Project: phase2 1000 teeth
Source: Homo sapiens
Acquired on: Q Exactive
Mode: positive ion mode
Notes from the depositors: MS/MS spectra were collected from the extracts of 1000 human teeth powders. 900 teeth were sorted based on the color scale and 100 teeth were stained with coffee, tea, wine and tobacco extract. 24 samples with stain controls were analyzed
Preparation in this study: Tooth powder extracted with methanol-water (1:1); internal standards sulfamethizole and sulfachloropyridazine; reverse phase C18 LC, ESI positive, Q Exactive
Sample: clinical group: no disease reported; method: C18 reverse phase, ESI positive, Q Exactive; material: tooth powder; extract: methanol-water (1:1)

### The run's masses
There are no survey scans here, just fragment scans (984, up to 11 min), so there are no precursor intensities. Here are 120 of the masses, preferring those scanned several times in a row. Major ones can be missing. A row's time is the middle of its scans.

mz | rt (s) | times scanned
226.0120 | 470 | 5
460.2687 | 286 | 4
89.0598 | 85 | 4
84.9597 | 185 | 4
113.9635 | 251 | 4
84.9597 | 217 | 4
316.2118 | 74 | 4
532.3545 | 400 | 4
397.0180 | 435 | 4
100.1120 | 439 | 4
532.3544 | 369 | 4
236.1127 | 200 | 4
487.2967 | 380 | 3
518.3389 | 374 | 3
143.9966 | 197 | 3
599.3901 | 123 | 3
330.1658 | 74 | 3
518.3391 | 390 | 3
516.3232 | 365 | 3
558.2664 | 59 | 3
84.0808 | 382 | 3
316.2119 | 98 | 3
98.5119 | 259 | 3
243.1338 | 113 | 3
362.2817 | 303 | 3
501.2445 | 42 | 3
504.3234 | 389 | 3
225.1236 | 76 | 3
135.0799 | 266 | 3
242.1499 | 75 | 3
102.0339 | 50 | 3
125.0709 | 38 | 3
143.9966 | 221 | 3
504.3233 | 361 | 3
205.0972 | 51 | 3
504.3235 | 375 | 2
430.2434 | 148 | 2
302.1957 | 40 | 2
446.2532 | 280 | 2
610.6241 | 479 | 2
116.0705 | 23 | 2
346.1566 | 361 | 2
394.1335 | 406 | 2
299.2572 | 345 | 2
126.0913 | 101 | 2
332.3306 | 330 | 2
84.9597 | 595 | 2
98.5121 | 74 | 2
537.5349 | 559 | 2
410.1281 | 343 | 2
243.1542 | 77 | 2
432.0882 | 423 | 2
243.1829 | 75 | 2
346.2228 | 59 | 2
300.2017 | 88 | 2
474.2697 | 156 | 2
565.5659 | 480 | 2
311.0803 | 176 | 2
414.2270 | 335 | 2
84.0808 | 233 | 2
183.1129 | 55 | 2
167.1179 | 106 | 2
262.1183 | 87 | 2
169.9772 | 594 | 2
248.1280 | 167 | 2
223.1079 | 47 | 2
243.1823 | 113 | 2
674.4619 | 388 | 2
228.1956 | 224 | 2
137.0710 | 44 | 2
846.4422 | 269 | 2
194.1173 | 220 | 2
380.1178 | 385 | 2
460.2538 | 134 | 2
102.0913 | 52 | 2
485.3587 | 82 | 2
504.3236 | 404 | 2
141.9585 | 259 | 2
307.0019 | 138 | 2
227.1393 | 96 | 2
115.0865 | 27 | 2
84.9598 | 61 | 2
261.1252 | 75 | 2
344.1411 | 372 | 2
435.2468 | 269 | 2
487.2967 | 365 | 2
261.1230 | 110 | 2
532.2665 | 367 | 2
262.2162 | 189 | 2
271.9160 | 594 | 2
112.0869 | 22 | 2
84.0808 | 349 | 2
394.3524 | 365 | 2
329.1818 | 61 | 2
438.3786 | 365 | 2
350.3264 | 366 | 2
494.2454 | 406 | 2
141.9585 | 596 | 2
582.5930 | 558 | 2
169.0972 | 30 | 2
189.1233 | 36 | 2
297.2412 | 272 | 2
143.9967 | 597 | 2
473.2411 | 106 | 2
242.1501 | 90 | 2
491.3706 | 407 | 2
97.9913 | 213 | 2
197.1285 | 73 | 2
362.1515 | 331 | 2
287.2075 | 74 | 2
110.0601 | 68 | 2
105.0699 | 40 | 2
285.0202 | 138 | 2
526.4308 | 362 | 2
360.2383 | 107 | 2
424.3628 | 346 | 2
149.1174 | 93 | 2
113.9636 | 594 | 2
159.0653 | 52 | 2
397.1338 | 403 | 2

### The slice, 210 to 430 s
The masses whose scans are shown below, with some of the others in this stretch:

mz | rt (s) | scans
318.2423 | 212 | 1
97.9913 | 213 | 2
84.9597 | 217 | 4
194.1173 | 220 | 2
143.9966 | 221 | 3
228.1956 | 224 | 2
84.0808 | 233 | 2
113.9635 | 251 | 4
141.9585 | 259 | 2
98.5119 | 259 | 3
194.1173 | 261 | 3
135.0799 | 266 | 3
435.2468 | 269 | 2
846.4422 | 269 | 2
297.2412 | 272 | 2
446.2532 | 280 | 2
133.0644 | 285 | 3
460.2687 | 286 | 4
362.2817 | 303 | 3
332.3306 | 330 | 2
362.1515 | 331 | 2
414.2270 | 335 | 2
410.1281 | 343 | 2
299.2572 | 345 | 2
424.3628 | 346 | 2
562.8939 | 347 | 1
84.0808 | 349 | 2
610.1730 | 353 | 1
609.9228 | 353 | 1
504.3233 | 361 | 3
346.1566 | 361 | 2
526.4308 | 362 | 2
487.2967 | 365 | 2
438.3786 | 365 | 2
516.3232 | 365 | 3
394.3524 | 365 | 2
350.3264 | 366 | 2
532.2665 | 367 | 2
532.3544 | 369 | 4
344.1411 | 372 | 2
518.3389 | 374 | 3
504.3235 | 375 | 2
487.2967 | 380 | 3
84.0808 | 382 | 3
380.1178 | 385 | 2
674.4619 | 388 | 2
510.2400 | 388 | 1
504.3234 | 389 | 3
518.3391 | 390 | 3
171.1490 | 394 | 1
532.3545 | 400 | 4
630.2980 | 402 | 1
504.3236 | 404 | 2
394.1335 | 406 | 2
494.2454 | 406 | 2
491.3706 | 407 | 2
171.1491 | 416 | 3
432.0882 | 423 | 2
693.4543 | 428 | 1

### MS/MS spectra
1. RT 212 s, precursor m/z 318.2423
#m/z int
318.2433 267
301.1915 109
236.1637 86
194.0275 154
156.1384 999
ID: Likely formula C20H31NO2 ([M+H]+, ion C20H32NO2+).
Annotated peaks: m/z 156.1384 C9H18NO+ | m/z 236.1637 C14H22NO2+ (loss of C6H10) | m/z 318.2433 C20H32NO2+ (precursor)

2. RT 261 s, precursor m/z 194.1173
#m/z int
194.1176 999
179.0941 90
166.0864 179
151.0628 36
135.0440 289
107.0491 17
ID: Composition C11H16NO2+; not identified further.
Annotated peaks: m/z 107.0491 C7H7O+ (loss of C4H9NO) | m/z 135.0440 C8H7O2+ (loss of C3H9N) | m/z 151.0628 C8H9NO2+• | m/z 166.0864 C9H12NO2+ (loss of C2H4) | m/z 179.0941 C10H13NO2+• | m/z 194.1176 C11H16NO2+ (precursor)
Chance of each structure: Ethyl 4-(dimethylamino)benzoate, CCOC(=O)c1ccc(N(C)C)cc1 as [M+H]+, p=24% | 2-ethoxy-4-[1-hydroxy-2-(methylamino)ethyl]phenol, CCOc1cc(C(O)CNC)ccc1O as [M+H-H2O]+, p=7% | something else, p=69%

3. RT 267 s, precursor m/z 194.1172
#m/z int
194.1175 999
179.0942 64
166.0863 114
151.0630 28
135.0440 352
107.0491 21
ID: Composition C11H16NO2+; not identified further.
Annotated peaks: m/z 107.0491 C7H7O+ (loss of C4H9NO) | m/z 135.0440 C8H7O2+ (loss of C3H9N) | m/z 166.0863 C9H12NO2+ (loss of C2H4) | m/z 179.0942 C10H13NO2+• | m/z 194.1175 C11H16NO2+ (precursor)
Chance of each structure: Ethyl 4-(dimethylamino)benzoate, CCOC(=O)c1ccc(N(C)C)cc1 as [M+H]+, p=24% | 2-ethoxy-4-[1-hydroxy-2-(methylamino)ethyl]phenol, CCOc1cc(C(O)CNC)ccc1O as [M+H-H2O]+, p=7% | something else, p=69%

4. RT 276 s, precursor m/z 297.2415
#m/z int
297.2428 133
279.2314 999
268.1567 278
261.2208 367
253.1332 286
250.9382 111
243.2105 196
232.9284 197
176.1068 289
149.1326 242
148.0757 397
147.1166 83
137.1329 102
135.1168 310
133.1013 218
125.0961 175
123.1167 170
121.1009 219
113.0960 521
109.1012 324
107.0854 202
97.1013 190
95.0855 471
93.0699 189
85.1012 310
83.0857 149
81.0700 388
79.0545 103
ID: Composition C18H33O3+; not identified further.
Annotated peaks: m/z 79.0545 C6H7+ | m/z 81.0700 C6H9+ | m/z 83.0857 C6H11+ | m/z 85.1012 C6H13+ | m/z 93.0699 C7H9+ | m/z 95.0855 C7H11+ | m/z 97.1013 C7H13+ | m/z 107.0854 C8H11+ | m/z 109.1012 C8H13+ | m/z 113.0960 C7H13O+ | m/z 121.1009 C9H13+ | m/z 123.1167 C9H15+ | m/z 125.0961 C8H13O+ | m/z 133.1013 C10H13+ | m/z 135.1168 C10H15+ | m/z 137.1329 C10H17+ | m/z 147.1166 C11H15+ | m/z 149.1326 C11H17+ | m/z 243.2105 C18H27+ (loss of 3 H2O) | m/z 261.2208 C18H29O+ (loss of 2 H2O) | m/z 279.2314 C18H31O2+ (loss of H2O) | m/z 297.2428 C18H33O3+ (precursor)

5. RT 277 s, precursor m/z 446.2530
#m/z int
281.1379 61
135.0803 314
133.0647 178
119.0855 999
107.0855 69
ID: Likely formula C25H32O6 ([M+NH4]+, ion C25H36NO6+).
Annotated peaks: m/z 107.0855 C8H11+ | m/z 119.0855 C9H11+ | m/z 133.0647 C9H9O+ | m/z 135.0803 C9H11O+ | m/z 281.1379 C15H21O5+
Chance of each structure for C25H32O6 [M+NH4]+: Cc1ccc(C2OC(C(O)CO)C3OC(c4ccc(C)c(C)c4)OC(C)C3O2)cc1C, p=13% | Cc1ccc(C2OC3COC(c4ccc(C(C)C)cc4)OC3C(C(O)CO)O2)cc1C, p=9% | Cc1ccc(C2OCC3OC(c4ccc(C(C)C)cc4)OC(C(O)CO)C3O2)cc1C, p=5% | something else, p=73%

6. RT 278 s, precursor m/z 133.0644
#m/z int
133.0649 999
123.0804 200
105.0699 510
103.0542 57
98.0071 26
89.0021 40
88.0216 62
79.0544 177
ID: Composition C9H9O+; not identified further. Likely class: Benzene and substituted derivatives.
Annotated peaks: m/z 79.0544 C6H7+ (loss of C3H2O) | m/z 103.0542 C8H7+ (loss of CH2O) | m/z 105.0699 C8H9+ (loss of CO) | m/z 133.0649 C9H9O+ (precursor)

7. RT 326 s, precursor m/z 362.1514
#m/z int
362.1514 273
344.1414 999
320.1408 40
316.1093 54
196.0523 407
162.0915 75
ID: Likely formula C20H24ClNO3 ([M+H]+, ion C20H25ClNO3+).
Annotated peaks: m/z 162.0915 C10H12NO+ | m/z 196.0523 C10H11ClNO+ | m/z 316.1093 C18H19ClNO2+ (loss of C2H6O) | m/z 320.1408 C18H23ClNO2+ (loss of C2H2O) | m/z 344.1414 C20H23ClNO2+ (loss of H2O) | m/z 362.1514 C20H25ClNO3+ (precursor)

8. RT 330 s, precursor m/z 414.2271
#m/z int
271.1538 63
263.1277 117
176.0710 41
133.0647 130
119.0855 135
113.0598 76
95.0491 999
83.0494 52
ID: Composition C24H32NO5+; not identified further.
Annotated peaks: m/z 83.0494 C5H7O+ | m/z 95.0491 C6H7O+ | m/z 113.0598 C6H9O2+ | m/z 119.0855 C9H11+ | m/z 133.0647 C9H9O+ | m/z 176.0710 C10H10NO2+ | m/z 263.1277 C15H19O4+ | m/z 271.1538 C14H23O5+

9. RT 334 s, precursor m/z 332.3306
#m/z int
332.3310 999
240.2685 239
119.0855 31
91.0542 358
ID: [M]+ of C23H42N: Benzyl-dimethyl-tetradecylammonium, CCCCCCCCCCCCCC[N+](C)(C)Cc1ccccc1, or an isomer much like it. Likely class: Benzene and substituted derivatives.
Annotated peaks: m/z 91.0542 C7H7+ | m/z 119.0855 C9H11+ | m/z 240.2685 C16H34N+ (loss of C7H8) | m/z 332.3310 C23H42N+ (precursor)

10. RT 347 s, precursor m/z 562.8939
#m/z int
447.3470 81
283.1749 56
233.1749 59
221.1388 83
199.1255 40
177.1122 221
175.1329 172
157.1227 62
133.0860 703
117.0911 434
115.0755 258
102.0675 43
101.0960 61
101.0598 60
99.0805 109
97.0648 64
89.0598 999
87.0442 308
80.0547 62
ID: Low-mass fragments fit 89.0598 C4H9O2+, 87.0442 C4H7O2+. Commonly read as 89.0598 (polyethylene glycol unit), though other structures fit.

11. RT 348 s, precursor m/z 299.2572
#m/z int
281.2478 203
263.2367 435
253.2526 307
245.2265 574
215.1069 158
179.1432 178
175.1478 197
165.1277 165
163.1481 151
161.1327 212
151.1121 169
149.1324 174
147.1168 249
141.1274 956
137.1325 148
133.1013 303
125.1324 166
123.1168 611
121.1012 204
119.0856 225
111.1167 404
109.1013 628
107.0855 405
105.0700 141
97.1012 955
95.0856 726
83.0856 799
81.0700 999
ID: Composition C18H35O3+; not identified further.
Annotated peaks: m/z 81.0700 C6H9+ | m/z 83.0856 C6H11+ | m/z 95.0856 C7H11+ | m/z 97.1012 C7H13+ | m/z 105.0700 C8H9+ | m/z 107.0855 C8H11+ | m/z 109.1013 C8H13+ | m/z 111.1167 C8H15+ | m/z 119.0856 C9H11+ | m/z 121.1012 C9H13+ | m/z 123.1168 C9H15+ | m/z 125.1324 C9H17+ | m/z 133.1013 C10H13+ | m/z 137.1325 C10H17+ | m/z 141.1274 C9H17O+ | m/z 147.1168 C11H15+ | m/z 149.1324 C11H17+ | m/z 151.1121 C10H15O+ | m/z 161.1327 C12H17+ | m/z 163.1481 C12H19+ | m/z 245.2265 C18H29+ (loss of 3 H2O) | m/z 253.2526 C17H33O+ (loss of CH2O2) | m/z 263.2367 C18H31O+ (loss of 2 H2O) | m/z 281.2478 C18H33O2+ (loss of H2O)

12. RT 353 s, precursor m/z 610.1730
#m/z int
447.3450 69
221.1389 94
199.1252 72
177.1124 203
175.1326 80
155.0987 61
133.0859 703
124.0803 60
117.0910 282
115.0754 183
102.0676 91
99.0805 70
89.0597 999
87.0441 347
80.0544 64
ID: Low-mass fragments fit 89.0597 C4H9O2+, 87.0441 C4H7O2+. Commonly read as 89.0597 (polyethylene glycol unit), though other structures fit. Tentative formulas, best first: C20H37NO18P+, score 0.46.

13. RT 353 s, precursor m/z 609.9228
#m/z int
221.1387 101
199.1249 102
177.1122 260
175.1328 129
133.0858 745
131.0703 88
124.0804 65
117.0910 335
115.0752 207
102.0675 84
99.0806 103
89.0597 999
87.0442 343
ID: Low-mass fragments fit 89.0597 C4H9O2+, 87.0442 C4H7O2+. Commonly read as 89.0597 (polyethylene glycol unit), though other structures fit.

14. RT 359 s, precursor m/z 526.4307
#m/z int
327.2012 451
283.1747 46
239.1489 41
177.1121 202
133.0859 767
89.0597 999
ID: Likely formula C27H56O8 ([M+NH4]+, ion C27H60NO8+). Likely class: Organooxygen compounds.
Annotated peaks: m/z 239.1489 C10H23O6+ | m/z 283.1747 C12H27O7+ | m/z 327.2012 C14H31O8+
Chance of each structure for C27H56O8 [M+NH4]+: CCCCCCCCCCCCCOCCOCCOCCOCCOCCOCCOCCO, p=19% | CCCCCCCCCCCC(C)OCCOCCOCCOCCOCCOCCOCCO (in silico), p=10% | something else, p=71%

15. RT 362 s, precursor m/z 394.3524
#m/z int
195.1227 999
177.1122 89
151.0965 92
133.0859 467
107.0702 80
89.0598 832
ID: Likely formula C21H44O5 ([M+NH4]+, ion C21H48NO5+). Likely class: Organooxygen compounds.
Annotated peaks: m/z 107.0702 C4H11O3+ | m/z 151.0965 C6H15O4+ | m/z 195.1227 C8H19O5+
Chance of each structure for C21H44O5 [M+NH4]+: 2-[2-[2-(2-tridecoxyethoxy)ethoxy]ethoxy]ethanol, CCCCCCCCCCCCCOCCOCCOCCOCCO, p=13% | 2-[2-[2-(2-tridecan-7-yloxyethoxy)ethoxy]ethoxy]ethanol, CCCCCCC(CCCCCC)OCCOCCOCCOCCO, p=6% | CCCCCCCCCCCC(C)OCCOCCOCCOCCO (in silico), p=4% | something else, p=77%

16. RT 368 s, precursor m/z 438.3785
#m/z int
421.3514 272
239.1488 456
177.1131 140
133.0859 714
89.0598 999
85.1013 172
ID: Likely formula C23H48O6 ([M+NH4]+, ion C23H52NO6+). Likely class: Organooxygen compounds.
Annotated peaks: m/z 85.1013 C6H13+ | m/z 239.1488 C10H23O6+ | m/z 421.3514 C23H49O6+ (loss of NH3)

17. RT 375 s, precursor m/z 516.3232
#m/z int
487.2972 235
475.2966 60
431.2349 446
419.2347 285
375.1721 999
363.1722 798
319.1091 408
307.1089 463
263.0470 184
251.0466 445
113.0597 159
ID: Composition C30H47NO4P+; not identified further. This ion alone may not settle the call.
Annotated peaks: m/z 251.0466 C12H12O4P+ | m/z 263.0470 C13H12O4P+ | m/z 307.1089 C16H20O4P+ | m/z 319.1091 C17H20O4P+ | m/z 363.1722 C20H28O4P+ | m/z 375.1721 C21H28O4P+ | m/z 419.2347 C24H36O4P+ (loss of C6H11N) | m/z 431.2349 C25H36O4P+ (loss of C5H11N) | m/z 475.2966 C28H44O4P+ (loss of C2H3N) | m/z 487.2972 C29H44O4P+ (loss of CH3N)

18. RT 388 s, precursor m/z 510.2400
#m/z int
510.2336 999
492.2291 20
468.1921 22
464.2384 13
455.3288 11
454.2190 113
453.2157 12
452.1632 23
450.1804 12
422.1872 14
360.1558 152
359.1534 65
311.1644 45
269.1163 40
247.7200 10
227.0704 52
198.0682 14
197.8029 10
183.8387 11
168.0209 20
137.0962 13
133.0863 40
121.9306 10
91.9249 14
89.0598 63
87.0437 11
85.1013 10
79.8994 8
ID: Mass differences fit H2O to 492.2291, C3H6 to 468.1921. Low-mass fragments fit 89.0598 C4H9O2+, 87.0437 C4H7O2+, 85.1013 C6H13+. Commonly read as 89.0598 (polyethylene glycol unit), though other structures fit.

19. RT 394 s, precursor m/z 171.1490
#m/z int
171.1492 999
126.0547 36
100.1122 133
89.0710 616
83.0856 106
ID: Likely formula C9H18N2O ([M+H]+, ion C9H19N2O+).
Annotated peaks: m/z 83.0856 C6H11+ (loss of C3H8N2O) | m/z 89.0710 C3H9N2O+ (loss of C6H10) | m/z 100.1122 C6H14N+ (loss of C3H5NO) | m/z 171.1492 C9H19N2O+ (precursor)
Chance of each structure for C9H18N2O [M+H]+: 1-Cyclohexyl-3-ethylurea, CCNC(=O)NC1CCCCC1, p=24% | 2-amino-N-cyclohexylpropanamide, CC(N)C(=O)NC1CCCCC1, p=7% | something else, p=69%

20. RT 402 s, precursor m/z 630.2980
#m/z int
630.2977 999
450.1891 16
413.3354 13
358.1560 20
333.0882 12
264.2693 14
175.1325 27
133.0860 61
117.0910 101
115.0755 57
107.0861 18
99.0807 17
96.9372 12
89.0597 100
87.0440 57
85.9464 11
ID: Low-mass fragments fit 107.0861 C8H11+, 89.0597 C4H9O2+, 87.0440 C4H7O2+. Commonly read as 89.0597 (polyethylene glycol unit), though other structures fit.

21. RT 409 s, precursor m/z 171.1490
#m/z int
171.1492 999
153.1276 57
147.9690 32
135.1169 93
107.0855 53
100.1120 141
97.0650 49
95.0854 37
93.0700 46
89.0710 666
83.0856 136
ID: Likely formula C9H18N2O ([M+H]+, ion C9H19N2O+).
Annotated peaks: m/z 83.0856 C6H11+ (loss of C3H8N2O) | m/z 89.0710 C3H9N2O+ (loss of C6H10) | m/z 93.0700 C7H9+ | m/z 95.0854 C7H11+ (loss of C2H8N2O) | m/z 97.0650 C6H9O+ (loss of C3H10N2) | m/z 100.1120 C6H14N+ (loss of C3H5NO) | m/z 107.0855 C8H11+ | m/z 171.1492 C9H19N2O+ (precursor)
Chance of each structure for C9H18N2O [M+H]+: 1-Cyclohexyl-3-ethylurea, CCNC(=O)NC1CCCCC1, p=23% | 2-amino-N-cyclohexylpropanamide, CC(N)C(=O)NC1CCCCC1, p=7% | something else, p=70%

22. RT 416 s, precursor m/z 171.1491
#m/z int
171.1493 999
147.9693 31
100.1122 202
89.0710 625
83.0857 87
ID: Likely formula C9H18N2O ([M+H]+, ion C9H19N2O+).
Annotated peaks: m/z 83.0857 C6H11+ (loss of C3H8N2O) | m/z 89.0710 C3H9N2O+ (loss of C6H10) | m/z 100.1122 C6H14N+ (loss of C3H5NO) | m/z 171.1493 C9H19N2O+ (precursor)
Chance of each structure for C9H18N2O [M+H]+: 1-Cyclohexyl-3-ethylurea, CCNC(=O)NC1CCCCC1, p=24% | 2-amino-N-cyclohexylpropanamide, CC(N)C(=O)NC1CCCCC1, p=7% | something else, p=69%

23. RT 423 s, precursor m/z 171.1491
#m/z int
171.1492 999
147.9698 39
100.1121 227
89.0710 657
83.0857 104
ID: Likely formula C9H18N2O ([M+H]+, ion C9H19N2O+).
Annotated peaks: m/z 83.0857 C6H11+ (loss of C3H8N2O) | m/z 89.0710 C3H9N2O+ (loss of C6H10) | m/z 100.1121 C6H14N+ (loss of C3H5NO) | m/z 171.1492 C9H19N2O+ (precursor)
Chance of each structure for C9H18N2O [M+H]+: 1-Cyclohexyl-3-ethylurea, CCNC(=O)NC1CCCCC1, p=24% | 2-amino-N-cyclohexylpropanamide, CC(N)C(=O)NC1CCCCC1, p=7% | something else, p=69%

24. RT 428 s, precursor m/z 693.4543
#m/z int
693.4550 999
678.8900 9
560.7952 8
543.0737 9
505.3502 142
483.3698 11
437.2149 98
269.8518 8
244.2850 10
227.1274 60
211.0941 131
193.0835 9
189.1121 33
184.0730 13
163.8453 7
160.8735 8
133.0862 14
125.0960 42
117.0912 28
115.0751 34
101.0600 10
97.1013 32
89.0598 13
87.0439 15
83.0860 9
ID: Ion formula probably C37H66NaO10+.
Annotated peaks: m/z 83.0860 C6H11+ | m/z 87.0439 C4H7O2+ | m/z 97.1013 C7H13+ | m/z 101.0600 C5H9O2+ | m/z 115.0751 C6H11O2+ | m/z 117.0912 C6H13O2+ | m/z 125.0960 C8H13O+ | m/z 189.1121 C9H17O4+ | m/z 193.0835 C9H14NaO3+ | m/z 211.0941 C9H16NaO4+ | m/z 227.1274 C12H19O4+ | m/z 437.2149 C21H34NaO8+ | m/z 483.3698 C28H51O6+ | m/z 693.4550 C37H66NaO10+ (precursor)

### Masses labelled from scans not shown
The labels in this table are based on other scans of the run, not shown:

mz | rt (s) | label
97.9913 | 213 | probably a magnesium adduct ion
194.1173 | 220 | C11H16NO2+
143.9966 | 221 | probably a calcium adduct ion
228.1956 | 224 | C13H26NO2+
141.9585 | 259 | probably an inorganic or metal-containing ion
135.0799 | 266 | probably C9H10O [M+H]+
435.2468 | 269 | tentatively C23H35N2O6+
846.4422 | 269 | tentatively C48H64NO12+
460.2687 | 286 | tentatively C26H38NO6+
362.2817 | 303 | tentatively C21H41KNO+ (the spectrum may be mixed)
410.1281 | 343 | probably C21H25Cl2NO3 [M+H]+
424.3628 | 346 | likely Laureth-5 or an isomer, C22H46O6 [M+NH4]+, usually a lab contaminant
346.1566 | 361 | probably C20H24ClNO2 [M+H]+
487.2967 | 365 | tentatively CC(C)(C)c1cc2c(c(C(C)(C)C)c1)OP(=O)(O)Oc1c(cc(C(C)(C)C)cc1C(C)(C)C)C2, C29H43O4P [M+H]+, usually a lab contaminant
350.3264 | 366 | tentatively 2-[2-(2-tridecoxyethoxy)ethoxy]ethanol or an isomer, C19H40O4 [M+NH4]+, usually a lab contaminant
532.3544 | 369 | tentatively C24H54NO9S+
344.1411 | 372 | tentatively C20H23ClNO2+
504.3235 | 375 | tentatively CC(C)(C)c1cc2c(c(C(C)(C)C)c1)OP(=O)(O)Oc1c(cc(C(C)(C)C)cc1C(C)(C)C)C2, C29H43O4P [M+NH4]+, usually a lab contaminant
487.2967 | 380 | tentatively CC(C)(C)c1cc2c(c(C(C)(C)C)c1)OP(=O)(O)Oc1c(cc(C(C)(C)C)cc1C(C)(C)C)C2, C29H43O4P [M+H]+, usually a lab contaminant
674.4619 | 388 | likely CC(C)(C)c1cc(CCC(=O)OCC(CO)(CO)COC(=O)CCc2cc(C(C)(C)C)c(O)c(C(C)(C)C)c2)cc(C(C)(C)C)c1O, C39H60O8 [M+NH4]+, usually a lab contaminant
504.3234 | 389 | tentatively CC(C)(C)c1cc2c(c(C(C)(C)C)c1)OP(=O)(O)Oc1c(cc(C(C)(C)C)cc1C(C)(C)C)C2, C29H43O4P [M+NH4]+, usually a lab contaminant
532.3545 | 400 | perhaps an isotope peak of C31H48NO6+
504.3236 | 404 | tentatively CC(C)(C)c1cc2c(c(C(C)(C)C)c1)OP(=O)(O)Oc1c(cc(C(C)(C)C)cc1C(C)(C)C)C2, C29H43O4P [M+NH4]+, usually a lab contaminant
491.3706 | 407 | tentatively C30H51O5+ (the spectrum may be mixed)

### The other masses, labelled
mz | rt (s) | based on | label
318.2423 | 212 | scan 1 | probably C20H31NO2 [M+H]+
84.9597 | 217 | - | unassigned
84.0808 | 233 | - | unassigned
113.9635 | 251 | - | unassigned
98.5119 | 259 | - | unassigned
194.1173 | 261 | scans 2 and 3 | C11H16NO2+
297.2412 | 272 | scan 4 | C18H33O3+
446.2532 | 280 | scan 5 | probably C25H32O6 [M+NH4]+
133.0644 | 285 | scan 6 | C9H9O+
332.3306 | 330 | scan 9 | Benzyl-dimethyl-tetradecylammonium or an isomer, C23H42N [M]+, usually a lab contaminant
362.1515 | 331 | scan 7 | probably C20H24ClNO3 [M+H]+
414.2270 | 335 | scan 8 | C24H32NO5+
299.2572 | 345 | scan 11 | C18H35O3+
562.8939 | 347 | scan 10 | unassigned
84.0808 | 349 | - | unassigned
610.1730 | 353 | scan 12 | unassigned
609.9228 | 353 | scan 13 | unassigned
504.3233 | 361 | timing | probably [M+NH4]+ of the molecule that gives 487.2967 (C29H43O4P), usually a lab contaminant
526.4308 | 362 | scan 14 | probably C27H56O8 [M+NH4]+, in a PEG-type series, so probably a contaminant
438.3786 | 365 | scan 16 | probably C23H48O6 [M+NH4]+, in a PEG-type series, so probably a contaminant
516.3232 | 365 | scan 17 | probably C30H47NO4P+
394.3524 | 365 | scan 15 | probably C21H44O5 [M+NH4]+, in a PEG-type series, so probably a contaminant
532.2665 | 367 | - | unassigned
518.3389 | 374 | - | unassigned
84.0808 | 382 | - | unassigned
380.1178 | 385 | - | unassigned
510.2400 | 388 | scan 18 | unassigned
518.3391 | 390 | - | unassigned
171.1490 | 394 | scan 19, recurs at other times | probably C9H18N2O [M+H]+ (perhaps background, or a peak's tail)
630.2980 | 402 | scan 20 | unassigned
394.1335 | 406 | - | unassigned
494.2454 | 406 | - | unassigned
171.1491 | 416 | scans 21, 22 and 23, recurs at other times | probably C9H18N2O [M+H]+ (perhaps background, or a peak's tail)
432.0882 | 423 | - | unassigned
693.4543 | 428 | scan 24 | tentatively C37H66NaO10+

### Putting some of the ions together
- At 365 s, 2 masses probably come from one molecule, tentatively CC(C)(C)c1cc2c(c(C(C)(C)C)c1)OP(=O)(O)Oc1c(cc(C(C)(C)C)cc1C(C)(C)C)C2 (C29H43O4P), usually a lab contaminant: 487.2967 [M+H]+ and 504.3233 [M+NH4]+.